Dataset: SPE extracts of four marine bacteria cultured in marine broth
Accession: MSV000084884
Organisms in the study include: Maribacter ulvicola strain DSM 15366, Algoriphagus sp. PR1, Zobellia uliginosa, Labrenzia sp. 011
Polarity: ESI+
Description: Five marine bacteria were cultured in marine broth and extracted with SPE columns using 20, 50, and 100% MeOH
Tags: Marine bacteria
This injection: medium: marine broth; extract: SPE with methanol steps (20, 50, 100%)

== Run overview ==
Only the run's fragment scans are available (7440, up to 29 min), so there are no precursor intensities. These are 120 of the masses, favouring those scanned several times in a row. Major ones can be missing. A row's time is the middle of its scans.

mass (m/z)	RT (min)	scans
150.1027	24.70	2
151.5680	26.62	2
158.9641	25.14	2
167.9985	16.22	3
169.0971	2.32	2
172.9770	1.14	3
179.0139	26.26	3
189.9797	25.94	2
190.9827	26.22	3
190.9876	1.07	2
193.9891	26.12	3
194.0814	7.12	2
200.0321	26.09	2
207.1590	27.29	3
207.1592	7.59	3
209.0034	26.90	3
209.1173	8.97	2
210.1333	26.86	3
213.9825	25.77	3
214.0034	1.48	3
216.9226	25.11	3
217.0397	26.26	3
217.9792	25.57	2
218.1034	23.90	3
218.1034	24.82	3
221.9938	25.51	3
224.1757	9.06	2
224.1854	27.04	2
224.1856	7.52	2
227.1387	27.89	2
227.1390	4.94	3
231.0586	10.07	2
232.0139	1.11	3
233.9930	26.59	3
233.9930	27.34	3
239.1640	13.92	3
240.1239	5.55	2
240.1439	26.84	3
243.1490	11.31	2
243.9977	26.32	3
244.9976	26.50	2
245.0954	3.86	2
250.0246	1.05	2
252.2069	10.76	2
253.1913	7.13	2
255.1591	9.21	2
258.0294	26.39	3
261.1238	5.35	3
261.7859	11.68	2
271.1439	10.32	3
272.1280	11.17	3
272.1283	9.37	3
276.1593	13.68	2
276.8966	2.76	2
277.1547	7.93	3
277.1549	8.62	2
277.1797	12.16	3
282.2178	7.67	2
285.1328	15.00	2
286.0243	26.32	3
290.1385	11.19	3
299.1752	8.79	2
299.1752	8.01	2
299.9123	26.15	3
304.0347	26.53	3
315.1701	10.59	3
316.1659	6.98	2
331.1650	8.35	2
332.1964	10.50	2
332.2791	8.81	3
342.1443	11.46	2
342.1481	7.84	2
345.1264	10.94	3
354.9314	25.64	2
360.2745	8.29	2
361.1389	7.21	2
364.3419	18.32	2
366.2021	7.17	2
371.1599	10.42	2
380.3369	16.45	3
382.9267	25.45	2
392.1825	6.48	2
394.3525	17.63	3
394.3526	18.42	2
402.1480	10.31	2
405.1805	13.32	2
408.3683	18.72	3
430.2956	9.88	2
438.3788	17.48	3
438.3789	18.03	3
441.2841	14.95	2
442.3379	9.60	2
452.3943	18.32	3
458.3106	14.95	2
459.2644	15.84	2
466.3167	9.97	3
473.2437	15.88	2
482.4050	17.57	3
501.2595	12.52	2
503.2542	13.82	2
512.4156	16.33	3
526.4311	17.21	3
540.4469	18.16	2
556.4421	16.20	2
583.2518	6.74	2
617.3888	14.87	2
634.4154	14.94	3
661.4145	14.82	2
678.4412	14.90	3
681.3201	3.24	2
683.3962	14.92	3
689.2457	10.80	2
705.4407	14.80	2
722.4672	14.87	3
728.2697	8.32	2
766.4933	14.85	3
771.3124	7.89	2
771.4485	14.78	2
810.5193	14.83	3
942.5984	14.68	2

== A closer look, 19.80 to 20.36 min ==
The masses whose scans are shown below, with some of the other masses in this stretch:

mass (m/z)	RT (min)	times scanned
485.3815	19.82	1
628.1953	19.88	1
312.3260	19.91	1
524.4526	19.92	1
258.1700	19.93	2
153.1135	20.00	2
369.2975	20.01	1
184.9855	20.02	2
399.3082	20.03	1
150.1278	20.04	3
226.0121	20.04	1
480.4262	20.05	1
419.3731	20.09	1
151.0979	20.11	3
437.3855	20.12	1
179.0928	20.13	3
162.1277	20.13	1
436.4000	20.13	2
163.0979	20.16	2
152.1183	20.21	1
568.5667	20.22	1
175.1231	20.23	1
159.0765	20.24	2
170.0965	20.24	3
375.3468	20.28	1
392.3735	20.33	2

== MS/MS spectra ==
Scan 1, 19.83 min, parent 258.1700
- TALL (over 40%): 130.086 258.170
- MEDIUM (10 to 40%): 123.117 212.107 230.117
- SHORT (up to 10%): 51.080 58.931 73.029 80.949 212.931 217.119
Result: Low-mass fragments fit 130.086 C6H12NO2+, 123.117 C9H15+, 73.029 C3H5O2+.

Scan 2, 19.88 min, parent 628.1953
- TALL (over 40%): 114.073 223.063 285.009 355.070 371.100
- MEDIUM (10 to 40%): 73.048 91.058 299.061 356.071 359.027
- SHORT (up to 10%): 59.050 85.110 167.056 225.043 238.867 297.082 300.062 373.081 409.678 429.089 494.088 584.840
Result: Likely siloxane background ion.

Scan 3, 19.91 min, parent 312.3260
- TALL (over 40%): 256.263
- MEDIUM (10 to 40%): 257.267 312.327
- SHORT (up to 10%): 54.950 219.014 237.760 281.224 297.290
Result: The ion is C20H42NO+.
Annotated peaks:
256.263 C16H34NO+ (C4H8 lost)
312.327 precursor
Possible structures for C20H41NO [M+H]+ (probability):
N-tert-butylhexadecanamide, CCCCCCCCCCCCCCCC(=O)NC(C)(C)C: 8%
N-butylhexadecanamide, CCCCCCCCCCCCCCCC(=O)NCCCC: 5%
Palmitamide, N-isobutyl-, CCCCCCCCCCCCCCCC(=O)NCC(C)C: 5%
other: 82%

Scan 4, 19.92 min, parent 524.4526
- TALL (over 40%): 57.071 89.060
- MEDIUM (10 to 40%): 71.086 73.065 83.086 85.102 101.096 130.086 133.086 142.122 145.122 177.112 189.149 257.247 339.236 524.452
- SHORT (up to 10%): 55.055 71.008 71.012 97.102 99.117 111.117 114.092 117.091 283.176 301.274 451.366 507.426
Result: Tentatively CCCCCCCCCCCCOCCOCCOCCOCCOCCOCCOCCCC or a related isomer (C28H58O7, [M+NH4]+). Likely class: Organooxygen compounds.
Annotated peaks:
55.055 C4H7+
57.071 C4H9+
71.012 C3H3O2+
71.086 C5H11+
73.065 C4H9O+
83.086 C6H11+
85.102 C6H13+
101.096 C6H13O+
117.091 C6H13O2+
145.122 C8H17O2+
189.149 C10H21O3+
257.247 C16H33O2+
283.176 C12H27O7+
339.236 C16H35O7+
507.426 C28H59O7+ (NH3 lost)
524.452 precursor

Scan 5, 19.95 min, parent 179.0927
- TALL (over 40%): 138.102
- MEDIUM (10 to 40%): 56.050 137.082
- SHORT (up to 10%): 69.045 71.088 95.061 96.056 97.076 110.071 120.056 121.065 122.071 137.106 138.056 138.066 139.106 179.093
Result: Likely formula C8H10N4O ([M+H]+, ion C8H11N4O+). Much of the strong signal is not assigned to this ion.

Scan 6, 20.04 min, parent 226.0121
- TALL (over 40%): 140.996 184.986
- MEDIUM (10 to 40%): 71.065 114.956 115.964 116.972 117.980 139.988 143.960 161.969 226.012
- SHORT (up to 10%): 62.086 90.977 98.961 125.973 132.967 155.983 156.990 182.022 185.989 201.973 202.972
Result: Likely inorganic or metal-containing ion.

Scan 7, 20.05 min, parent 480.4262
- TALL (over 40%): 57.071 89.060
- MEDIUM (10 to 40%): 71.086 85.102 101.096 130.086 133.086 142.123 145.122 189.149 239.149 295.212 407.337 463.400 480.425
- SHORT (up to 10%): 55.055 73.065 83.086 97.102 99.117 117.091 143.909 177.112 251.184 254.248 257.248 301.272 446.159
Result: The ion is C26H58NO6+.
Annotated peaks:
55.055 C4H7+
57.071 C4H9+
71.086 C5H11+
73.065 C4H9O+
83.086 C6H11+
85.102 C6H13+
101.096 C6H13O+
117.091 C6H13O2+
145.122 C8H17O2+
189.149 C10H21O3+
239.149 C10H23O6+
257.248 C16H33O2+
295.212 C14H31O6+
407.337 C22H47O6+ (C4H11N lost)
463.400 C26H55O6+ (NH3 lost)
480.425 precursor

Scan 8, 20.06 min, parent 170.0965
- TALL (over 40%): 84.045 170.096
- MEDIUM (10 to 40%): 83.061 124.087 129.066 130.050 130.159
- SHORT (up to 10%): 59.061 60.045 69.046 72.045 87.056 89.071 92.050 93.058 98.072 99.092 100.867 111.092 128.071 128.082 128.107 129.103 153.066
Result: The ion is C12H12N+. Possibly formed in the source. Much of the strong signal is not assigned to this ion.

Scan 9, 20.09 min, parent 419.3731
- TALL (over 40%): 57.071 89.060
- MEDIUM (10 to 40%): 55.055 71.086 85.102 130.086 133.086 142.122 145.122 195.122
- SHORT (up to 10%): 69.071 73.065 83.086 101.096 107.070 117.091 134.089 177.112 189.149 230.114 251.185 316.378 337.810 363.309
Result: Likely formula C24H50O5 ([M+H]+, ion C24H51O5+). Likely class: Organooxygen compounds.
Annotated peaks:
55.055 C4H7+
57.071 C4H9+
71.086 C5H11+
73.065 C4H9O+
85.102 C6H13+
101.096 C6H13O+
145.122 C8H17O2+
195.122 C8H19O5+
251.185 C12H27O5+
Possible structures for C24H50O5 [M+H]+ (probability):
2-[2-[2-(2-hexadecoxyethoxy)ethoxy]ethoxy]ethanol, CCCCCCCCCCCCCCCCOCCOCCOCCOCCO: 49%
other: 51%

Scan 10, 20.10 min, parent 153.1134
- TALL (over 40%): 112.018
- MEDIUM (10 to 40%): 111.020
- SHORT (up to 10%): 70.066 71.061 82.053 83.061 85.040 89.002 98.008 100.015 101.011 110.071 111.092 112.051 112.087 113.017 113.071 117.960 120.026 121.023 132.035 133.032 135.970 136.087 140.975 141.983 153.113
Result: Best ion formula, uncertain: C7H13N4+. This spectrum alone may not be enough to confirm it. Much of the strong signal is not assigned to this ion.

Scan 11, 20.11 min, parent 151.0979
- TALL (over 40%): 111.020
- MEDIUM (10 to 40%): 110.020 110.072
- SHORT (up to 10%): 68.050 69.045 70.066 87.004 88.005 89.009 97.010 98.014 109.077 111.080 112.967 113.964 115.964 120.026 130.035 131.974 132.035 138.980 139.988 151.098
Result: Best ion formula, uncertain: C7H11N4+. Much of the strong signal is not assigned to this ion.

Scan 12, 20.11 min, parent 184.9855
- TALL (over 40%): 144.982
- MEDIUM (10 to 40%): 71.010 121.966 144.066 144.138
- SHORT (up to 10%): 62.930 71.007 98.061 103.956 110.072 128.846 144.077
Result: Likely inorganic or metal-containing ion.

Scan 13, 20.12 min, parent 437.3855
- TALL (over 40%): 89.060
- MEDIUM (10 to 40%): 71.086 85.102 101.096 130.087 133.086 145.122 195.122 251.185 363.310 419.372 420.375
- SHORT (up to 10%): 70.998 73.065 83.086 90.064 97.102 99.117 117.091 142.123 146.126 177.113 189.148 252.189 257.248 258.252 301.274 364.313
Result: Low-mass fragments fit 142.123 C8H16NO+, 133.086 C6H13O3+, 130.087 C6H12NO2+, 101.096 C6H13O+, 89.060 C4H9O2+, 85.102 C6H13+, 83.086 C6H11+, 73.065 C4H9O+, 71.086 C5H11+.

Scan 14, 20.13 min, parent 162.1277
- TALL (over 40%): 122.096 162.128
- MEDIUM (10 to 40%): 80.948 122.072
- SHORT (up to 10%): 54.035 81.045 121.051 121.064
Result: Best ion formula, uncertain: C11H16N+.
Annotated peaks:
122.096 C8H12N+ (C3H4 lost)
162.128 precursor

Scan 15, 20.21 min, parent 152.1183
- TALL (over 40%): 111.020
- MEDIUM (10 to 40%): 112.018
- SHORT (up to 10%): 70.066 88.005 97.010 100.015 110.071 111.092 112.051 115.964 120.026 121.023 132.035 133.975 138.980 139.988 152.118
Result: Best ion formula, uncertain: C8H14N3+. This spectrum alone may not be enough to confirm it. Much of the strong signal is not assigned to this ion.

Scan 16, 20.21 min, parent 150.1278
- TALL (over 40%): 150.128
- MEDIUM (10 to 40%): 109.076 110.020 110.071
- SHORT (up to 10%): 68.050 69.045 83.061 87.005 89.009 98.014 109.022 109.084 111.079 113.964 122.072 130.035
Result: Best ion formula, uncertain: C10H16N+. This spectrum alone may not be enough to confirm it.

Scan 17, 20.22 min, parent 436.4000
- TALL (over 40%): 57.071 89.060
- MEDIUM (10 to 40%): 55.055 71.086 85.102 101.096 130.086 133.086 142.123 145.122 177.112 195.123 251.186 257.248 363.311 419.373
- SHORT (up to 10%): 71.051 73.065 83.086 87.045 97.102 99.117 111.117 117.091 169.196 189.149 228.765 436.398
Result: Appears at about the same time as scan 9, and together they fit one molecule, C24H50O5, as [M+H]+ there and [M+NH4]+ here. So this ion is probably C24H54NO5+.
Annotated peaks:
55.055 C4H7+
57.071 C4H9+
71.086 C5H11+
73.065 C4H9O+
83.086 C6H11+
85.102 C6H13+
97.102 C7H13+
101.096 C6H13O+
117.091 C6H13O2+
145.122 C8H17O2+
189.149 C10H21O3+
195.123 C8H19O5+
251.186 C12H27O5+
363.311 C20H43O5+ (C4H11N lost)
419.373 C24H51O5+ (NH3 lost)
436.398 precursor

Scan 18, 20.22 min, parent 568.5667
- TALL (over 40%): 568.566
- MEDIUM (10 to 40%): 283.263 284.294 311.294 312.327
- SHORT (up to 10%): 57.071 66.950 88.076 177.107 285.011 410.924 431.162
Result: The ion is C36H74NO3+. Likely class: Fatty Acyls.
Annotated peaks:
57.071 C4H9+
283.263 C18H35O2+
284.294 C18H38NO+
311.294 C20H39O2+
312.327 C20H42NO+
568.566 precursor

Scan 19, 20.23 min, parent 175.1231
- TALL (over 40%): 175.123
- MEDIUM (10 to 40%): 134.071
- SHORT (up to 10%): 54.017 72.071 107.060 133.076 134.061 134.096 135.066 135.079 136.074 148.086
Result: Losses from the precursor: C3H6 to 133.076, C5H8 to 107.060. Low-mass fragments fit 134.096 C9H12N+, 133.076 C8H9N2+, 107.060 C6H7N2+.

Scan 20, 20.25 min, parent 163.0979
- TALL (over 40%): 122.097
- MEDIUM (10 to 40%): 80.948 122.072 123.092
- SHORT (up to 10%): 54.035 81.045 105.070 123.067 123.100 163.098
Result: Best ion formula, uncertain: C8H11N4+. Much of the strong signal is not assigned to this ion.

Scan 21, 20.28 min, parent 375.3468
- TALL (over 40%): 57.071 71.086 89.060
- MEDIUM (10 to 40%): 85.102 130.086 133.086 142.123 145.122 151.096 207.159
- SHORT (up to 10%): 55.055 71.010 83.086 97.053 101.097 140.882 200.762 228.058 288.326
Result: Tentatively 1-[2-[2-(2-butoxyethoxy)ethoxy]ethoxy]dodecane, CCCCCCCCCCCCOCCOCCOCCOCCCC or a related isomer (C22H46O4, [M+H]+). Likely class: Organooxygen compounds.
Annotated peaks:
55.055 C4H7+
57.071 C4H9+
71.086 C5H11+
85.102 C6H13+
101.097 C6H13O+
145.122 C8H17O2+
151.096 C6H15O4+
207.159 C10H23O4+

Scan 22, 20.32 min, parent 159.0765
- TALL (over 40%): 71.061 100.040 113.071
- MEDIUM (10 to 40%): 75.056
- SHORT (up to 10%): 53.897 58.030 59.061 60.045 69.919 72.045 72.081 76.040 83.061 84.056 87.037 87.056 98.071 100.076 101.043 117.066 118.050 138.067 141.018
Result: Likely formula C6H10N2O3 ([M+H]+, ion C6H11N2O3+). Likely class: Carboxylic acids and derivatives.
Annotated peaks:
59.061 C2H7N2+
60.045 C2H6NO+ (C4H5NO2 lost)
71.061 C3H7N2+ (C3H4O3 lost)
72.045 C3H6NO+ (C3H5NO2 lost)
75.056 C2H7N2O+ (C4H4O2 lost)
100.040 C4H6NO2+ (C2H5NO lost)
100.076 C5H10NO+ (CHNO2 lost)
113.071 C5H9N2O+ (CH2O2 lost)
117.066 C4H9N2O2+ (C2H2O lost)

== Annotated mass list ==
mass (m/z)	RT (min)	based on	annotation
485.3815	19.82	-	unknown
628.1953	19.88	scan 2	probably a siloxane background ion
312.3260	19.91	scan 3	C20H42NO+
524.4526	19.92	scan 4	tentatively CCCCCCCCCCCCOCCOCCOCCOCCOCCOCCOCCCC or an isomer, C28H58O7 [M+NH4]+, usually a lab contaminant
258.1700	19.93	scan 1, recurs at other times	unknown (perhaps background, or a peak's tail)
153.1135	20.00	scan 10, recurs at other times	tentatively C7H13N4+ (the spectrum may be mixed) (perhaps background, or a peak's tail)
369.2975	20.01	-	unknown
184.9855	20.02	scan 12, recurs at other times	probably an inorganic or metal-containing ion (perhaps background, or a peak's tail)
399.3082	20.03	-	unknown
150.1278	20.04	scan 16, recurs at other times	tentatively C10H16N+ (perhaps background, or a peak's tail)
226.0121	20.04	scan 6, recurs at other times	probably an inorganic or metal-containing ion (perhaps background, or a peak's tail)
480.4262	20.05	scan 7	C26H58NO6+
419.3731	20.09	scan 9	probably C24H50O5 [M+H]+
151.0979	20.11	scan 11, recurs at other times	tentatively C7H11N4+ (the spectrum may be mixed) (perhaps background, or a peak's tail)
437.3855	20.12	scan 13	unknown
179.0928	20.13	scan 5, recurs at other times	probably C8H10N4O [M+H]+ (the spectrum may be mixed) (perhaps background, or a peak's tail)
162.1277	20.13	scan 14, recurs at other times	tentatively C11H16N+ (perhaps background, or a peak's tail)
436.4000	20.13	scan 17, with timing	probably [M+NH4]+ of the molecule that gives 419.3731 (C24H50O5)
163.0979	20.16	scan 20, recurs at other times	tentatively C8H11N4+ (the spectrum may be mixed) (perhaps background, or a peak's tail)
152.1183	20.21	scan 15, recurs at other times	tentatively C8H14N3+ (the spectrum may be mixed) (perhaps background, or a peak's tail)
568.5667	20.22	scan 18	C36H74NO3+
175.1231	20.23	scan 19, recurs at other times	unknown (perhaps background, or a peak's tail)
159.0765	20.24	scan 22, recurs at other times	probably C6H10N2O3 [M+H]+ (perhaps background, or a peak's tail)
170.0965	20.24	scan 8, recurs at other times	probably C12H12N+ (the spectrum may be mixed) (perhaps background, or a peak's tail)
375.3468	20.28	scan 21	tentatively 1-[2-[2-(2-butoxyethoxy)ethoxy]ethoxy]dodecane or an isomer, C22H46O4 [M+H]+, usually a lab contaminant
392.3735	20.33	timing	probably [M+NH4]+ of the molecule that gives 375.3468 (C22H46O4), usually a lab contaminant

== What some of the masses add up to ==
- At 20.09 min, 2 masses probably come from one molecule, C24H50O5: 419.3731 [M+H]+ and 436.4000 [M+NH4]+.
- At 20.28 min, 2 masses probably come from one molecule, tentatively 1-[2-[2-(2-butoxyethoxy)ethoxy]ethoxy]dodecane or an isomer (C22H46O4), usually a lab contaminant: 375.3468 [M+H]+ and 392.3735 [M+NH4]+.